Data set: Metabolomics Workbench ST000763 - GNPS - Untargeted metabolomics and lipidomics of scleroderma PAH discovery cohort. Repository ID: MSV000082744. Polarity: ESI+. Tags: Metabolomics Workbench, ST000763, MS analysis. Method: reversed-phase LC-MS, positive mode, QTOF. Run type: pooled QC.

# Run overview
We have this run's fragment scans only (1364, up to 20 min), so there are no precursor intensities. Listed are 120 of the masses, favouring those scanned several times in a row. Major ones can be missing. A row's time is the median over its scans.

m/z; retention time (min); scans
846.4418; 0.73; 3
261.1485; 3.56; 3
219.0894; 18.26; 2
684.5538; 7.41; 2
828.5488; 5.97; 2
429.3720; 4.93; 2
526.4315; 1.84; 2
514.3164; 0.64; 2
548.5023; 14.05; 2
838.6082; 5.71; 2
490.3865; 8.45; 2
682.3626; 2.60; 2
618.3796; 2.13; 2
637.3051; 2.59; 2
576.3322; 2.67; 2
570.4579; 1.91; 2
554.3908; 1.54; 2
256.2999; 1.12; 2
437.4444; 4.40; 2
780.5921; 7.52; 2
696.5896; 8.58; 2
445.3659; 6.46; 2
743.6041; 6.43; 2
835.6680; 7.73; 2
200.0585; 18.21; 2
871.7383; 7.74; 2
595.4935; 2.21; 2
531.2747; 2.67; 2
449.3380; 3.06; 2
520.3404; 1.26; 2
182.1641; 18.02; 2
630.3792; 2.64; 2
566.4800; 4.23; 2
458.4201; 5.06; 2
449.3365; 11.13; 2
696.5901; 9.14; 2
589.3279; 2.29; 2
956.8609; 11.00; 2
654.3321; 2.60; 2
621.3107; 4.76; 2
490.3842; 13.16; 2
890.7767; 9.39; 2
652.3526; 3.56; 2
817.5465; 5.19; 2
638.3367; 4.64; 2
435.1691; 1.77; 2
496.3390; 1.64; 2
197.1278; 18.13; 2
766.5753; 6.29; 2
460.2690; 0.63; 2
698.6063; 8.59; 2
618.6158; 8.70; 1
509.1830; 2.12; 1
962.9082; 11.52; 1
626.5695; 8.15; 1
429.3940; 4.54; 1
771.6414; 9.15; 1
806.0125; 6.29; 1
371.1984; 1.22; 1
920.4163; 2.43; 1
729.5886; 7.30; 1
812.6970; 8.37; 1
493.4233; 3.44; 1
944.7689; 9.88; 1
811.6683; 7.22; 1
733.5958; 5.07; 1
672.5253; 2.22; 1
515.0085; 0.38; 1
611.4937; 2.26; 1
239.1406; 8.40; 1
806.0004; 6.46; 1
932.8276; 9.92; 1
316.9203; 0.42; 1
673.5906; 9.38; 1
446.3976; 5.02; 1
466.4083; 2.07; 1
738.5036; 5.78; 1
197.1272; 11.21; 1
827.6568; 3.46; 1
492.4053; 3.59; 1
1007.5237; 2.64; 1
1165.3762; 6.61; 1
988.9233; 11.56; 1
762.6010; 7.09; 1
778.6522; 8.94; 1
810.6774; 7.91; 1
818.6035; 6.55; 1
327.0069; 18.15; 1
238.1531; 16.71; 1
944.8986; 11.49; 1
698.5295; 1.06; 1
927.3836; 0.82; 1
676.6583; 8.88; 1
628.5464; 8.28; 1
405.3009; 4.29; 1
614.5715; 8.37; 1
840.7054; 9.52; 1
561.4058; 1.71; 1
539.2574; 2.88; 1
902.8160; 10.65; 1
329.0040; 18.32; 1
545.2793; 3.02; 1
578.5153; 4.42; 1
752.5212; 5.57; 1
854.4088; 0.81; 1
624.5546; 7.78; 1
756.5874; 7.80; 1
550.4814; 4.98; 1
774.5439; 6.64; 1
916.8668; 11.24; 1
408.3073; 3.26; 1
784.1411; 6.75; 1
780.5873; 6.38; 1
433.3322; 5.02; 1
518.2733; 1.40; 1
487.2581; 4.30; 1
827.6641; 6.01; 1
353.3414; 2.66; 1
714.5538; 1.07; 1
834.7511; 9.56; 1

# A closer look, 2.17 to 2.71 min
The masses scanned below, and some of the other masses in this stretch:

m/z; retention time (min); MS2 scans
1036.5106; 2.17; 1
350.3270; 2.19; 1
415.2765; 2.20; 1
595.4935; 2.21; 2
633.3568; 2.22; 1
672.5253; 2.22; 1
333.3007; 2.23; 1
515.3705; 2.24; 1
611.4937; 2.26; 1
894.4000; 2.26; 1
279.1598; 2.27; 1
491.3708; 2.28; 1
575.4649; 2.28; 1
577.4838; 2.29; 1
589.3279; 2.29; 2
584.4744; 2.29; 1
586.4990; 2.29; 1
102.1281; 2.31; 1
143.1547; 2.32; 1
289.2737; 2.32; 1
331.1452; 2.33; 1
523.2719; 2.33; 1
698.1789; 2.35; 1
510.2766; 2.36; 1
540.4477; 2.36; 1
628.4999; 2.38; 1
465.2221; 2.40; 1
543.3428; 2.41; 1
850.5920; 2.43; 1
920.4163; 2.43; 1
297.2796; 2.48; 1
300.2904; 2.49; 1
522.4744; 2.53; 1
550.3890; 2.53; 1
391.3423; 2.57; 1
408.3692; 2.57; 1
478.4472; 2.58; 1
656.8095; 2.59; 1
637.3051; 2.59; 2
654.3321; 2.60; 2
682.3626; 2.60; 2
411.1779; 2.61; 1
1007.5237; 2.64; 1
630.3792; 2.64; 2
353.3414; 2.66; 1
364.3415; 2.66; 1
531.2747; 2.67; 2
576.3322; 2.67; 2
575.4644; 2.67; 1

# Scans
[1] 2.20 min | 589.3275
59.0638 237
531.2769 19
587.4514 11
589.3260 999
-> Tentative composition C35H45N2O6+. This ion alone may not settle the call.

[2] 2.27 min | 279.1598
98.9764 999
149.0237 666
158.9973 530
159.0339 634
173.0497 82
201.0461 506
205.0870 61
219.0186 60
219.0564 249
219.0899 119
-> Likely calcium adduct ion: CaC10H27N2O4+.

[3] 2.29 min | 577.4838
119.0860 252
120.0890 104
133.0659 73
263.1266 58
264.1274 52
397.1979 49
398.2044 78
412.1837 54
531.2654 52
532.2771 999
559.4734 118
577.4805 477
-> Tentative composition C36H65O5+. This scan alone may not settle the call.

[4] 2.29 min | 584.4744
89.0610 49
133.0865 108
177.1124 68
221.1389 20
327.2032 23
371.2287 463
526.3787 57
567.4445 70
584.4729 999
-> Tentatively CCCCCCCCCCCCCCOCCOCCOCCOCCOCCOCCOCCOCCO or a related isomer (C30H62O9, [M+NH4]+).
Candidates for C30H62O9 [M+NH4]+, with the chance of each: CCCCCCCCCCCCCCOCCOCCOCCOCCOCCOCCOCCOCCO: 0.39; CCCCCCCCCCCCC(C)OCCOCCOCCOCCOCCOCCOCCOCCO (in silico): 0.05; not listed: 0.56
Fragment ions: m/z 133.0865 C6H13O3+; m/z 177.1124 C8H17O4+; m/z 221.1389 C10H21O5+; m/z 327.2032 C14H31O8+; m/z 371.2287 C16H35O9+; m/z 567.4445 C30H63O9+ loss of NH3; m/z 584.4729 precursor

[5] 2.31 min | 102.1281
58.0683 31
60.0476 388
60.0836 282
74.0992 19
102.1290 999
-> Tentative composition C6H16N+.

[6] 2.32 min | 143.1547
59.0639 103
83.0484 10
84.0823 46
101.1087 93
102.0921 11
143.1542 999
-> Tentative composition C8H19N2+. This scan alone may not settle the call.

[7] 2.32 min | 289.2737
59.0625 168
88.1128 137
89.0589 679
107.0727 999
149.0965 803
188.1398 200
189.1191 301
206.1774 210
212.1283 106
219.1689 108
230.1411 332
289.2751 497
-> Likely formula C17H36O3 ([M+H]+, ion C17H37O3+).

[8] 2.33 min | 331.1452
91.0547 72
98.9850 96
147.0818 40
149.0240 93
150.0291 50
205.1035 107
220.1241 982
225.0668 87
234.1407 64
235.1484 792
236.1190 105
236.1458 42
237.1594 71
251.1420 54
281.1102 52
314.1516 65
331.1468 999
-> Candidate ion formulas, none certain: C18H20FN2O3+ 0.74. The first would be C18H19FN2O3 as [M+H]+. Assuming C18H20FN2O3+: peaks explained: 281.1102 C17H14FN2O+, 251.1420 C18H19O+, 235.1484 C15H20FO+, 205.1035 C13H14FO+, 149.0240 C8H5O3+, 147.0818 C7H12FO2+.

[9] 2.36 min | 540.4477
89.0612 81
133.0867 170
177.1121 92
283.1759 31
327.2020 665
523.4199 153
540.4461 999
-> Likely formula C28H58O8 ([M+NH4]+, ion C28H62NO8+).
Candidates for C28H58O8 [M+NH4]+, with the chance of each: CCCCCCCCCCCCCCOCCOCCOCCOCCOCCOCCOCCO: 0.26; CCCCCCCCCCCCC(C)OCCOCCOCCOCCOCCOCCOCCO (in silico): 0.06; not listed: 0.68
Fragment ions: m/z 283.1759 C12H27O7+; m/z 327.2020 C14H31O8+; m/z 523.4199 C28H59O8+ loss of NH3; m/z 540.4461 precursor

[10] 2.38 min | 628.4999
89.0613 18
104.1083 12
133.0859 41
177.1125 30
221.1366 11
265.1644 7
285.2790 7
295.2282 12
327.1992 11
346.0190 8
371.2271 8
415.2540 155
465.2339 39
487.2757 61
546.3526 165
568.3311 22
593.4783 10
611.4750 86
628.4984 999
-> Likely formula C32H66O10 ([M+NH4]+, ion C32H70NO10+).
Candidates for C32H66O10 [M+NH4]+, with the chance of each: CCCCCCCCCCCCCCOCCOCCOCCOCCOCCOCCOCCOCCOCCO: 0.44; CCCCCCCCCCCCC(C)OCCOCCOCCOCCOCCOCCOCCOCCOCCO (in silico): 0.03; not listed: 0.53
Fragment ions: m/z 133.0859 C6H13O3+; m/z 177.1125 C8H17O4+; m/z 265.1644 C12H25O6+; m/z 285.2790 C18H37O2+; m/z 295.2282 C18H31O3+; m/z 371.2271 C16H35O9+; m/z 415.2540 C18H39O10+; m/z 611.4750 C32H67O10+ loss of NH3; m/z 628.4984 precursor

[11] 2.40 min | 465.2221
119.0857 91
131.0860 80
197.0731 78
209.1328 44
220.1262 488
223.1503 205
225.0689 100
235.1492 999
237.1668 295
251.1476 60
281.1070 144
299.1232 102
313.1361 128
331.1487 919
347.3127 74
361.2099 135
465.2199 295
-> Low-mass fragments fit 131.0860 C10H11+, 119.0857 C9H11+.

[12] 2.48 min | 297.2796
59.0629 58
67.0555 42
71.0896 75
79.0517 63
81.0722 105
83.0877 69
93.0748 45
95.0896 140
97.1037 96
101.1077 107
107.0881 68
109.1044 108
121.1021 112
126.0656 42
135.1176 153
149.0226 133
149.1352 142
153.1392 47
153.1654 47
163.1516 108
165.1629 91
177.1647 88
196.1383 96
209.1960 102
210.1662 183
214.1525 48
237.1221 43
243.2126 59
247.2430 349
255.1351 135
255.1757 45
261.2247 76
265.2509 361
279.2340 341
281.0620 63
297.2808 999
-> Tentative composition C19H37O2+.

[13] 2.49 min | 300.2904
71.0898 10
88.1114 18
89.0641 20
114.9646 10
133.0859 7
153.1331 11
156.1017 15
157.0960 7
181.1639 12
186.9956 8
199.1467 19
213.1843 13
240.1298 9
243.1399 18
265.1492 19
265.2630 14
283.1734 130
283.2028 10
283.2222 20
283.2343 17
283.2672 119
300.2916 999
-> Tentative composition C18H38NO2+.

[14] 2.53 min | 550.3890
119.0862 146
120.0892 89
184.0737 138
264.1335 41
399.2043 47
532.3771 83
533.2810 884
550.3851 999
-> The ion is C28H57NO7P+.

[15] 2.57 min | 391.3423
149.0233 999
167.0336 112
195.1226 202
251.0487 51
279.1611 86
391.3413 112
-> The ion is C22H47O5+. This scan alone may not settle the call.

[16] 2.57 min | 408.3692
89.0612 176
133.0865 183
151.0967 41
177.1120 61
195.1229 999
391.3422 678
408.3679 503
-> Tentatively 2-[2-[2-(2-tetradecoxyethoxy)ethoxy]ethoxy]ethanol, CCCCCCCCCCCCCCOCCOCCOCCOCCO or a related isomer (C22H46O5, [M+NH4]+).
Fragment ions: m/z 151.0967 C6H15O4+; m/z 195.1229 C8H19O5+; m/z 391.3422 C22H47O5+ loss of NH3; m/z 408.3679 precursor

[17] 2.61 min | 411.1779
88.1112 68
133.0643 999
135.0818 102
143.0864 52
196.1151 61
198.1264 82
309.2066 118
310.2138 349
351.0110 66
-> Low-mass fragments fit 143.0864 C11H11+, 88.1112 C5H14N+.

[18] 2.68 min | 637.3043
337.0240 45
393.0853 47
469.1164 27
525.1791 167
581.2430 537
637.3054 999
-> Tentative composition C33H51O8P2+. This ion alone may not settle the call.
Fragment ions: m/z 337.0240 C11H15O8P2+; m/z 393.0853 C15H23O8P2+; m/z 469.1164 C21H27O8P2+ loss of C12H24; m/z 525.1791 C25H35O8P2+ loss of C8H16; m/z 581.2430 C29H43O8P2+ loss of C4H8; m/z 637.3054 precursor

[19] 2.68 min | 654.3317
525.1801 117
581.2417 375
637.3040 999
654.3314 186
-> [M+NH4]+ of C33H50O8P2; best candidate, uncertain: CC(C)(C)c1ccc(OP2(=O)OCC3(CO2)COP(=O)(Oc2ccc(C(C)(C)C)cc2C(C)(C)C)OC3)c(C(C)(C)C)c1.
Candidates for C33H50O8P2 [M+NH4]+, with the chance of each: CC(C)(C)c1ccc(OP2(=O)OCC3(CO2)COP(=O)(Oc2ccc(C(C)(C)C)cc2C(C)(C)C)OC3)c(C(C)(C)C)c1: 0.63; not listed: 0.37
Fragment ions: m/z 525.1801 C25H35O8P2+ loss of C8H19N; m/z 581.2417 C29H43O8P2+ loss of C4H11N; m/z 637.3040 C33H51O8P2+ loss of NH3; m/z 654.3314 precursor

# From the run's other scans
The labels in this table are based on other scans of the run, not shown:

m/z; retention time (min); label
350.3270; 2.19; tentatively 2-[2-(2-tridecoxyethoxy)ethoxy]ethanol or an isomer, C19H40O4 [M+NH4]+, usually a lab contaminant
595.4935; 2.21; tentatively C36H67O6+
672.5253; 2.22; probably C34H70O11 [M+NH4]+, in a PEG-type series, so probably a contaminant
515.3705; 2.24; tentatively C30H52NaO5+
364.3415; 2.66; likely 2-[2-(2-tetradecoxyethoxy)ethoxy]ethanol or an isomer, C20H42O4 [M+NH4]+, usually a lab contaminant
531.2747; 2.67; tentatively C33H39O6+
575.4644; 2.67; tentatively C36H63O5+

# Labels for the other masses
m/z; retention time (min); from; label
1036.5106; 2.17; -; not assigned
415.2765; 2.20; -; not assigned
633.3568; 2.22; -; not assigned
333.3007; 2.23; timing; probably [M+H]+ of the molecule that gives 350.3270 (tentatively 2-[2-(2-tridecoxyethoxy)ethoxy]ethanol or an isomer), usually a lab contaminant
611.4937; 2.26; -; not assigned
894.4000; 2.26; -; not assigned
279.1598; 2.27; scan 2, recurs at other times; probably a calcium adduct ion (perhaps background, or a peak's tail)
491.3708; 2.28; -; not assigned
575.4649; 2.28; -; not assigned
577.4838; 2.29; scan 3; tentatively C36H65O5+
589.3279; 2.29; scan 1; tentatively C35H45N2O6+
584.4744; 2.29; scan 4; tentatively CCCCCCCCCCCCCCOCCOCCOCCOCCOCCOCCOCCOCCO or an isomer, C30H62O9 [M+NH4]+, usually a lab contaminant
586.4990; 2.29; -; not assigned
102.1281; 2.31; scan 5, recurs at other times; tentatively C6H16N+ (perhaps background, or a peak's tail)
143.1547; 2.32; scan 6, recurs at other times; tentatively C8H19N2+ (perhaps background, or a peak's tail)
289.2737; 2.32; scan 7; probably C17H36O3 [M+H]+
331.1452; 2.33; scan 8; not assigned
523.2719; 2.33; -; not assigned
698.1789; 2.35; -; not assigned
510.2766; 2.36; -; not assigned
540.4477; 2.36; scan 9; probably C28H58O8 [M+NH4]+, in a PEG-type series, so probably a contaminant
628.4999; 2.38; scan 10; probably C32H66O10 [M+NH4]+, in a PEG-type series, so probably a contaminant
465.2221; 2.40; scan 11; not assigned
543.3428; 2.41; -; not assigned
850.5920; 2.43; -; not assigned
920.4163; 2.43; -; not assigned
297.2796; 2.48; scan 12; tentatively C19H37O2+
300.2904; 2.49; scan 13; tentatively C18H38NO2+
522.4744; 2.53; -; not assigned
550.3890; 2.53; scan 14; probably C28H57NO7P+
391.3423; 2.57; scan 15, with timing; probably [M+H]+ of the molecule that gives 408.3692 (C22H46O5), usually a lab contaminant
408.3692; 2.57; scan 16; tentatively 2-[2-[2-(2-tetradecoxyethoxy)ethoxy]ethoxy]ethanol or an isomer, C22H46O5 [M+NH4]+, usually a lab contaminant
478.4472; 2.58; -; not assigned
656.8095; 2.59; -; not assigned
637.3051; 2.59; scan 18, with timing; probably [M+H]+ of the molecule that gives 654.3321 (C33H50O8P2), usually a lab contaminant
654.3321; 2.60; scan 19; tentatively CC(C)(C)c1ccc(OP2(=O)OCC3(CO2)COP(=O)(Oc2ccc(C(C)(C)C)cc2C(C)(C)C)OC3)c(C(C)(C)C)c1, C33H50O8P2 [M+NH4]+, usually a lab contaminant
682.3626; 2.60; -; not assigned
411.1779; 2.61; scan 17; not assigned
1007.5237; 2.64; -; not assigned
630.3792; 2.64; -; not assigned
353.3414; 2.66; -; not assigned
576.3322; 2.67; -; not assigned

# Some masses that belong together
- At 2.19 min, 2 masses probably come from one molecule, tentatively 2-[2-(2-tridecoxyethoxy)ethoxy]ethanol or an isomer (C19H40O4), usually a lab contaminant: 350.3270 [M+NH4]+ and 333.3007 [M+H]+.
- At 2.57 min, 2 masses probably come from one molecule, tentatively 2-[2-[2-(2-tetradecoxyethoxy)ethoxy]ethoxy]ethanol or an isomer (C22H46O5), usually a lab contaminant: 408.3692 [M+NH4]+ and 391.3423 [M+H]+.
- At 2.60 min, 2 masses probably come from one molecule, tentatively CC(C)(C)c1ccc(OP2(=O)OCC3(CO2)COP(=O)(Oc2ccc(C(C)(C)C)cc2C(C)(C)C)OC3)c(C(C)(C)C)c1 (C33H50O8P2), usually a lab contaminant: 654.3321 [M+NH4]+ and 637.3051 [M+H]+.